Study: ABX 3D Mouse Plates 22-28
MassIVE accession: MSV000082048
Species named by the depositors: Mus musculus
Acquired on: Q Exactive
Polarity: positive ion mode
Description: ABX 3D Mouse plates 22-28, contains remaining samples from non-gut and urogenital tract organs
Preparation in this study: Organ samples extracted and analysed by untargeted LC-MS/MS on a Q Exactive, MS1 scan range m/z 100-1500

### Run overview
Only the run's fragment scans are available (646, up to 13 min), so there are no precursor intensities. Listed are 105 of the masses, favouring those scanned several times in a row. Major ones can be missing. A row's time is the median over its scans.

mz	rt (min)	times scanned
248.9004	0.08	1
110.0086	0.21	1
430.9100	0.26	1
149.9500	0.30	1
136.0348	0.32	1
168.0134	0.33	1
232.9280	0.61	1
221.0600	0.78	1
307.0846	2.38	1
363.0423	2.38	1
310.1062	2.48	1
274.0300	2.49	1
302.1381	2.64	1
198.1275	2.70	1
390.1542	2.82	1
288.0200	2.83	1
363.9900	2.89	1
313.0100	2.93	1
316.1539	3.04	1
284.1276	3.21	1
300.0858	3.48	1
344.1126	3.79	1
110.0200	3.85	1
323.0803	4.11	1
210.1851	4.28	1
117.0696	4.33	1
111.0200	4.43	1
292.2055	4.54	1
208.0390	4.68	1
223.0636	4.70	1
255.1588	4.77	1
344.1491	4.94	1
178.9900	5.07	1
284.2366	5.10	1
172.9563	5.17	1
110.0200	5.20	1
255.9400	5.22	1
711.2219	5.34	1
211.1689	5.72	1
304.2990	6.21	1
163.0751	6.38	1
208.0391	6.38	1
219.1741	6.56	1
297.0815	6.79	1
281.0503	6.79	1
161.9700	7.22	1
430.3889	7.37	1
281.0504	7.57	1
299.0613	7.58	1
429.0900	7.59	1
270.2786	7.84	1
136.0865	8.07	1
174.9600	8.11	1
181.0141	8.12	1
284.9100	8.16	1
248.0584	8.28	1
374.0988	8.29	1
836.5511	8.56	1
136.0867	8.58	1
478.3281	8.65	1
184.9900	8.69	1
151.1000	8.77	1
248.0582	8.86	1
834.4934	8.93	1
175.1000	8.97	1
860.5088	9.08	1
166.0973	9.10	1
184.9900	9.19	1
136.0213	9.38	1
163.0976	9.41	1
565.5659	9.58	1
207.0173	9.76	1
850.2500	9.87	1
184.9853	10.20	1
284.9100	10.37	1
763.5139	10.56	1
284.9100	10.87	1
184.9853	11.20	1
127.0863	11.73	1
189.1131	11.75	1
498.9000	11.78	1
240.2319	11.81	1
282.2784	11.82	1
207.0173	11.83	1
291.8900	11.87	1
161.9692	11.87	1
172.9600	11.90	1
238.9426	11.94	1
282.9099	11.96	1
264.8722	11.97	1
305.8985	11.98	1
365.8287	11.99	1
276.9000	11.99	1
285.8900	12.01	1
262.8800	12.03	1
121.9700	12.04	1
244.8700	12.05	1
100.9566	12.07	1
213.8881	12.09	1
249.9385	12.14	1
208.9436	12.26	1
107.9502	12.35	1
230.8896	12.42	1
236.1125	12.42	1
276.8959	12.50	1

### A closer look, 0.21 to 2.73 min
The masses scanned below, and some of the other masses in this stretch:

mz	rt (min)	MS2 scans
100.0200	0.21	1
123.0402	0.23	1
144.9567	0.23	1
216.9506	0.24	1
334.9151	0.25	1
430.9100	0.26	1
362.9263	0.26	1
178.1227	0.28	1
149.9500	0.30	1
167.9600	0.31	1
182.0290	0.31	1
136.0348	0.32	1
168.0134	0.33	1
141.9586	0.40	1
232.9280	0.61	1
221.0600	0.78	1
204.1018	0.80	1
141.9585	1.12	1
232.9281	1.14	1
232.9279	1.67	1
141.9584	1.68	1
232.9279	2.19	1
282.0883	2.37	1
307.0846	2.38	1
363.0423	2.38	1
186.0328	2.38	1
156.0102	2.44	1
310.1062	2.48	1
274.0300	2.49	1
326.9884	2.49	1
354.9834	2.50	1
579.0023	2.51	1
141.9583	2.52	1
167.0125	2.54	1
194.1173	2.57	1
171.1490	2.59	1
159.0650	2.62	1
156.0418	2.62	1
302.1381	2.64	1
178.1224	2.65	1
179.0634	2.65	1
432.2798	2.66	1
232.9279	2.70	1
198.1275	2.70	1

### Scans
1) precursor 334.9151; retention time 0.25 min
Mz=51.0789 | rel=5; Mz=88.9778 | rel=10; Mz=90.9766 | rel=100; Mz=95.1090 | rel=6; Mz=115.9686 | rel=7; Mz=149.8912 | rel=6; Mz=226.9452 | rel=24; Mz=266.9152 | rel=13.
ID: Likely inorganic or metal-containing ion. Confidence 0.65.

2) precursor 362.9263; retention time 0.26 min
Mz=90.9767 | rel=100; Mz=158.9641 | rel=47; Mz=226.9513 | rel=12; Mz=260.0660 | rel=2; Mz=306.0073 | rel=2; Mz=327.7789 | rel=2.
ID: Likely salt cluster ion. Confidence 0.94.

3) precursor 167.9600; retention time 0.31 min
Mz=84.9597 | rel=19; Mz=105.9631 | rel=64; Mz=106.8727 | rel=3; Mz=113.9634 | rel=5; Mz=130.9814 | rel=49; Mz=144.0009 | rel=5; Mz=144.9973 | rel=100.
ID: Likely inorganic or metal-containing ion. Confidence 0.80.

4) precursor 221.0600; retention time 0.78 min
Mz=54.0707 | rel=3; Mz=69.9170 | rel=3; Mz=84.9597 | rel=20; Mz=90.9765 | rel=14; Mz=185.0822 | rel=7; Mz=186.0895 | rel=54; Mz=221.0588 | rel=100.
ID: C10H10ClN4+; most likely C10H9ClN4 as [M+H]+. No structure assigned. Confidence 0.78.
Fragment ions: 221.0588: precursor; 186.0895: C10H10N4+•; 185.0822: C10H9N4+ loss of HCl

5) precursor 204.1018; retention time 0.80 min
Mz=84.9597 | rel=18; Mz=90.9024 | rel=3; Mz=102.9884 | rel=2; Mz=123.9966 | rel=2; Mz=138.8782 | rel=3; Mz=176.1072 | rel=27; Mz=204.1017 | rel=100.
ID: Tentative composition C12H14NO2+. Confidence 0.88.
Fragment ions: 204.1017: precursor; 176.1072: C11H14NO+ loss of CO
Ranked candidates for C12H13NO2 [M+H]+: 0.12 N-(3-methyl-1-oxo-1-phenylbut-2-en-2-yl)formamide, CC(C)=C(NC=O)C(=O)c1ccccc1; 0.88 not listed

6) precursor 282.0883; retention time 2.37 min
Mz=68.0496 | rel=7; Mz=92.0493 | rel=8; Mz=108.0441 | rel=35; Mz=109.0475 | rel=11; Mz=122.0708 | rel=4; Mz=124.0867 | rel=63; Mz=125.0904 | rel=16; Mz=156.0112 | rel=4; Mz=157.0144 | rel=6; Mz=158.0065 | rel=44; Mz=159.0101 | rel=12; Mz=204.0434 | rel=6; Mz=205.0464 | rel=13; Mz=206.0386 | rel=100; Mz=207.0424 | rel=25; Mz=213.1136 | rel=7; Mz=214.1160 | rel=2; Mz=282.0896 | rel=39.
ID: Unknown.

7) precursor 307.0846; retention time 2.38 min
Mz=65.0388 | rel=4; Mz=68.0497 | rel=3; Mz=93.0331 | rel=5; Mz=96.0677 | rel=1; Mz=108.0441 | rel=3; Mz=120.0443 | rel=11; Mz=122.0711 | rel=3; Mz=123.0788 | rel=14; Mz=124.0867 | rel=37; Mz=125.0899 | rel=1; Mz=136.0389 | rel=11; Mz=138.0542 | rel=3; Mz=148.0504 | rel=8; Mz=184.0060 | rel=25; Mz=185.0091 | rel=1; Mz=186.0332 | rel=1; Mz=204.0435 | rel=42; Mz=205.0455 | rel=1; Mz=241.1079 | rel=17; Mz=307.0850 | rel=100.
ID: Likely Cc1cc(C)nc(NS(=O)(=O)c2ccc(NC=O)cc2)n1 (C13H14N4O3S, [M+H]+). Confidence 0.73.
Fragment ions: 307.0850: precursor; 241.1079: C13H13N4O+ loss of H2O2S; 204.0435: C6H10N3O3S+; 184.0060: C7H6NO3S+ (piece *S(=O)(=O)c1ccc(NC=O)cc1); 148.0504: C7H6N3O+; 138.0542: C7H8NO2+; 136.0389: C7H6NO2+; 124.0867: C6H10N3+ (piece *Nc1nc(C)cc(C)n1); 123.0788: C6H9N3+•; 122.0711: C6H8N3+ (piece *Nc1nc(C)cc(C)n1); 120.0443: C7H6NO+ (piece *c1ccc(NC=O)cc1); 108.0441: C6H6NO+; 93.0331: C6H5O+; 68.0497: C4H6N+; 65.0388: C5H5+
Ranked candidates for C13H14N4O3S [M+H]+: 0.73 Cc1cc(C)nc(NS(=O)(=O)c2ccc(NC=O)cc2)n1; 0.27 not listed

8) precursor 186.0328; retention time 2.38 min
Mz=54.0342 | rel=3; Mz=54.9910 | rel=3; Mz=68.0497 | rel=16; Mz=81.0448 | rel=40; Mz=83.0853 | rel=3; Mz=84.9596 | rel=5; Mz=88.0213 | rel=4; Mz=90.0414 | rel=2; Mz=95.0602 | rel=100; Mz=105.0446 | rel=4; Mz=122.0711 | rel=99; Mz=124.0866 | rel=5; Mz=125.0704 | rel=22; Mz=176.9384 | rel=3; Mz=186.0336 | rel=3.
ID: Composition C6H8N3O2S+; not identified further. Confidence 1.00.
Fragment ions: 186.0336: precursor; 122.0711: C6H8N3+ loss of O2S; 95.0602: C5H7N2+ loss of CHNO2S; 81.0448: C4H5N2+; 68.0497: C4H6N+

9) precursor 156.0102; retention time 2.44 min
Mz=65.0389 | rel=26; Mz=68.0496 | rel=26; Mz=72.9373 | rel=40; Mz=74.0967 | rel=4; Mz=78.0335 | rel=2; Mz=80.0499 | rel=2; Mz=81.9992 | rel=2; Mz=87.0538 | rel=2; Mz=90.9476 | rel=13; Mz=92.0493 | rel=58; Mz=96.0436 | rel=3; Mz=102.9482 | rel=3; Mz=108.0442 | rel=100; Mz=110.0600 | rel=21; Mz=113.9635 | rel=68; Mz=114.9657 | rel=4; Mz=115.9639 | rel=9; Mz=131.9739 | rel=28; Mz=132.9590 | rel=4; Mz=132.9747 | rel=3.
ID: C6H6NO2S+; most likely C6H5NO2S as [M+H]+. No structure assigned. Confidence 0.85.
Fragment ions: 113.9635: C3NO2S+ loss of C3H6; 108.0442: C6H6NO+ loss of OS; 92.0493: C6H6N+ loss of O2S; 68.0496: C4H6N+ loss of C2O2S; 65.0389: C5H5+ loss of CHNO2S

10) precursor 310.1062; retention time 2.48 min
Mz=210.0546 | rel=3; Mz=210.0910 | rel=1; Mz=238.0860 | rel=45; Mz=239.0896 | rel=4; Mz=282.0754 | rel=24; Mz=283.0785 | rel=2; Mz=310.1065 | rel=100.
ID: Tentative composition C18H16NO4+. Confidence 0.58.
Fragment ions: 310.1065: precursor; 282.0754: C16H12NO4+ loss of C2H4; 238.0860: C15H12NO2+ loss of C3H4O2; 210.0546: C13H8NO2+

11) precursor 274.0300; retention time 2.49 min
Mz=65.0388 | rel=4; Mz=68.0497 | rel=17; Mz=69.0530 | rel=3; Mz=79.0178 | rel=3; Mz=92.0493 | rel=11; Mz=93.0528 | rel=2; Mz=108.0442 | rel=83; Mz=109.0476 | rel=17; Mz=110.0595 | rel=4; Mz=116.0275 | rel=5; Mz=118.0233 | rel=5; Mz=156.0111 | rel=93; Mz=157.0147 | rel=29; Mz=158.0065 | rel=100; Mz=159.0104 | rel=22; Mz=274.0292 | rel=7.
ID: No confident match or formula.

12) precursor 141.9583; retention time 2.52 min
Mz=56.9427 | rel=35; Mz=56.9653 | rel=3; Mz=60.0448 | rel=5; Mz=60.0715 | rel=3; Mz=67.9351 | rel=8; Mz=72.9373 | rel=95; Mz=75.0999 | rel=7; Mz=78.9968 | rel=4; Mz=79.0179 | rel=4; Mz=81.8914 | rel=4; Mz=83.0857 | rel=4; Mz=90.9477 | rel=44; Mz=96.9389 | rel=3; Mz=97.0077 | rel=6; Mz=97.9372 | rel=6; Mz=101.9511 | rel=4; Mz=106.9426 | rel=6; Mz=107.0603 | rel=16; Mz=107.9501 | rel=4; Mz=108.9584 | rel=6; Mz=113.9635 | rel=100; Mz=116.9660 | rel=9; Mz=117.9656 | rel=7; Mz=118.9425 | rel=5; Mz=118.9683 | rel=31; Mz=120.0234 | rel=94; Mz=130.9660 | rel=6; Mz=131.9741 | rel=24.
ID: Likely inorganic or metal-containing ion. Confidence 0.80.

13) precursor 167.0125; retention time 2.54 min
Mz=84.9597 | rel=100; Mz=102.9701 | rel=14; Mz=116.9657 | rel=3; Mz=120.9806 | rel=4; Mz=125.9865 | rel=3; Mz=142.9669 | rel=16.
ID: Likely calcium adduct ion: CaC5H7N2O2+. Confidence 0.86.

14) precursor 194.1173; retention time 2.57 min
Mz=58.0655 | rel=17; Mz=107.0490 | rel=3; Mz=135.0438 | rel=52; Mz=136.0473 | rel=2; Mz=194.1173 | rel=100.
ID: Tentatively (4-carboxyphenyl)methyl-trimethylazanium, C[N+](C)(C)Cc1ccc(C(=O)O)cc1 (C11H16NO2, [M]+). Confidence 0.58.
Fragment ions: 194.1173: precursor; 135.0438: C8H7O2+ loss of C3H9N; 107.0490: C7H7O+ loss of C4H9NO; 58.0655: C3H8N+
Ranked candidates for C11H16NO2 [M]+: 0.58 (4-carboxyphenyl)methyl-trimethylazanium, C[N+](C)(C)Cc1ccc(C(=O)O)cc1; 0.06 (3-carboxyphenyl)methyl-trimethylazanium, C[N+](C)(C)Cc1cccc(C(=O)O)c1; 0.36 not listed

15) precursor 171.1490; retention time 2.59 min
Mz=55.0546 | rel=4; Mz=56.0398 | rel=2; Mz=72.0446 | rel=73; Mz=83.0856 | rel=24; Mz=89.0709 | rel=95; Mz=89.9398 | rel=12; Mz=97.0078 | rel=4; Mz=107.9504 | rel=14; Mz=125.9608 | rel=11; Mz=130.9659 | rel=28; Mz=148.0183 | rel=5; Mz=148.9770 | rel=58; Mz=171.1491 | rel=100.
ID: Tentatively 3-Cyclohexyl-1,1-dimethylurea, CN(C)C(=O)NC1CCCCC1 (C9H18N2O, [M+H]+). Confidence 0.60.
Fragment ions: 171.1491: precursor; 89.0709: C3H9N2O+ loss of C6H10; 83.0856: C6H11+ loss of C3H8N2O; 72.0446: C3H6NO+ loss of C6H13N; 55.0546: C4H7+
Ranked candidates for C9H18N2O [M+H]+: 0.60 3-Cyclohexyl-1,1-dimethylurea, CN(C)C(=O)NC1CCCCC1; 0.40 not listed

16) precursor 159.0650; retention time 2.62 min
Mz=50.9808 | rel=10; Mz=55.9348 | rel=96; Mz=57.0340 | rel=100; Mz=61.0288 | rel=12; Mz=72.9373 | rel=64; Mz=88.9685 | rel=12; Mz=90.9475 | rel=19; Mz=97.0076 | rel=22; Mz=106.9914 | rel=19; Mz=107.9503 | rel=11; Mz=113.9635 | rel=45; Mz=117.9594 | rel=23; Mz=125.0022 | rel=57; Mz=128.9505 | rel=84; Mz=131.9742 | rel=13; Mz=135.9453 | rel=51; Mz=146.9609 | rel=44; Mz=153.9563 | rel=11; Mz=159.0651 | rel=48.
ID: Tentative composition C7H11O4+. Much of the strong signal is not assigned to this ion.

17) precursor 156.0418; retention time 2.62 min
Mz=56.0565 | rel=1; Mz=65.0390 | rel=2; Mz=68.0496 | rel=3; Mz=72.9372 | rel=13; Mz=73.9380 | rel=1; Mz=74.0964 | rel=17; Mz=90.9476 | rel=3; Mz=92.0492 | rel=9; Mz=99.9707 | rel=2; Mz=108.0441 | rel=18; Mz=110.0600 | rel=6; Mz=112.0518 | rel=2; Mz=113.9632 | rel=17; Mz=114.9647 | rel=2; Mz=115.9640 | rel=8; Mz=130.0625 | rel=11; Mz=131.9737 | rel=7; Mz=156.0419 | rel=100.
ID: Likely inorganic or metal-containing ion. A better scan would help confirm this. Confidence 0.78.

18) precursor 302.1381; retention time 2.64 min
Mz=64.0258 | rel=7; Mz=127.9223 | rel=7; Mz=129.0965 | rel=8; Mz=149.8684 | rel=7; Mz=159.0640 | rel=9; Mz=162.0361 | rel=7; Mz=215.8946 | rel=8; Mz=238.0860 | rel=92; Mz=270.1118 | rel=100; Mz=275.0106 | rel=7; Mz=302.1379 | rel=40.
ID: Composition C17H20NO4+; not identified further. Confidence 0.95.
Fragment ions: 302.1379: precursor; 270.1118: C16H16NO3+ loss of CH4O; 238.0860: C15H12NO2+; 159.0640: C7H11O4+
Ranked candidates for C17H19NO4 [M+H]+: 0.46 COC(=O)C1=C(C)NC(C)=C(C(=O)OC)C1c1ccccc1; 0.05 dimethyl 2-benzyl-1,5-dimethylpyrrole-3,4-dicarboxylate, COC(=O)c1c(C(=O)OC)c(Cc2ccccc2)n(C)c1C; 0.49 not listed

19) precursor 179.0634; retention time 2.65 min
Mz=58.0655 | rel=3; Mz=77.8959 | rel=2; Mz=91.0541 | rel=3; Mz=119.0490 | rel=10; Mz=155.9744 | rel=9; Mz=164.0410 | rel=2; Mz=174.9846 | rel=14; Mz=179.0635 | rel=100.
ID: No confident match or formula.

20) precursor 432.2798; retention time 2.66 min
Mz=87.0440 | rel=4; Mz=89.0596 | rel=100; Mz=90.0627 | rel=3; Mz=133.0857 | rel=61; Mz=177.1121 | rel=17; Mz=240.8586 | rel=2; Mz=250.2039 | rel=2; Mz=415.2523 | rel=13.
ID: Likely Nonaethylene glycol, OCCOCCOCCOCCOCCOCCOCCOCCOCCO (C18H38O10, [M+NH4]+). Confidence 0.87. Likely class: Organooxygen compounds.
Fragment ions: 415.2523: C18H39O10+ loss of NH3; 177.1121: C8H17O4+ (piece *CCOCCOCCOCCO); 133.0857: C6H13O3+ (piece *CCOCCOCCO); 89.0596: C4H9O2+ (piece *CCOCCO)
Ranked candidates for C18H38O10 [M+NH4]+: 0.87 Nonaethylene glycol, OCCOCCOCCOCCOCCOCCOCCOCCOCCO; 0.13 not listed

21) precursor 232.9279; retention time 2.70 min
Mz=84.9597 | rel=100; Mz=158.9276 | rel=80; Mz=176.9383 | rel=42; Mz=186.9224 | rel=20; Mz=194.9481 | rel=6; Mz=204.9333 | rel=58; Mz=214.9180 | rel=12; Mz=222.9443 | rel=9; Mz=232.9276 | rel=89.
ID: Likely inorganic or metal-containing ion. Confidence 0.80.

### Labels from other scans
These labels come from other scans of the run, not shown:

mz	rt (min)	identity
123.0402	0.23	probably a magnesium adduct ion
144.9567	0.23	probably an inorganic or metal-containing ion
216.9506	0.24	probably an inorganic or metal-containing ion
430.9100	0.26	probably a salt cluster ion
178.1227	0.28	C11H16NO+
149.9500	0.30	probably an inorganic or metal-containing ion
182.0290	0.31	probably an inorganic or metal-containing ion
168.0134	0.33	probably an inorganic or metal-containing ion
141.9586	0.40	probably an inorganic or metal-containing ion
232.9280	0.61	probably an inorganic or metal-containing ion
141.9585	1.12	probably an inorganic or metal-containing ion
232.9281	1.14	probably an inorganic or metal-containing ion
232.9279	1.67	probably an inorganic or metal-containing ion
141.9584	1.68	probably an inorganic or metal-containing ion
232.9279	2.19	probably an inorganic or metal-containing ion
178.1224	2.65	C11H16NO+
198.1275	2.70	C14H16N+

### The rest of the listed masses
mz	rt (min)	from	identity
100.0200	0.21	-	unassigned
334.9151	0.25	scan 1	probably an inorganic or metal-containing ion
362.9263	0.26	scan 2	probably a salt cluster ion
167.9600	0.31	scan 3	probably an inorganic or metal-containing ion
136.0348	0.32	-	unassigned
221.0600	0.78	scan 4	probably C10H9ClN4 [M+H]+
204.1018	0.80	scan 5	tentatively C12H14NO2+
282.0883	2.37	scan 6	unassigned
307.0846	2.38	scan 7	likely Cc1cc(C)nc(NS(=O)(=O)c2ccc(NC=O)cc2)n1, C13H14N4O3S [M+H]+
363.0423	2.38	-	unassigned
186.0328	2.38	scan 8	C6H8N3O2S+
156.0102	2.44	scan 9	probably C6H5NO2S [M+H]+
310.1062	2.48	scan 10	tentatively C18H16NO4+
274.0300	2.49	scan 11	unassigned
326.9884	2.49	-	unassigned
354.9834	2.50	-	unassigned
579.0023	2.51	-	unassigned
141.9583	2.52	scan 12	probably an inorganic or metal-containing ion
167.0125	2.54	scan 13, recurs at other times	probably a calcium adduct ion (perhaps background, or a peak's tail)
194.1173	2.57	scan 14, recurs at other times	tentatively (4-carboxyphenyl)methyl-trimethylazanium, C11H16NO2 [M]+, usually a lab contaminant (perhaps background, or a peak's tail)
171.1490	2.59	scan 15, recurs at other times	tentatively 3-Cyclohexyl-1,1-dimethylurea, C9H18N2O [M+H]+ (perhaps background, or a peak's tail)
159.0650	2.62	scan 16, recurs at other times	tentatively C7H11O4+ (the spectrum may be mixed) (perhaps background, or a peak's tail)
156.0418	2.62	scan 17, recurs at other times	probably an inorganic or metal-containing ion (perhaps background, or a peak's tail)
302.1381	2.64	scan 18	C17H20NO4+
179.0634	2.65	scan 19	unassigned
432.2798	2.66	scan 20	likely Nonaethylene glycol, C18H38O10 [M+NH4]+, usually a lab contaminant
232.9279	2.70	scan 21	probably an inorganic or metal-containing ion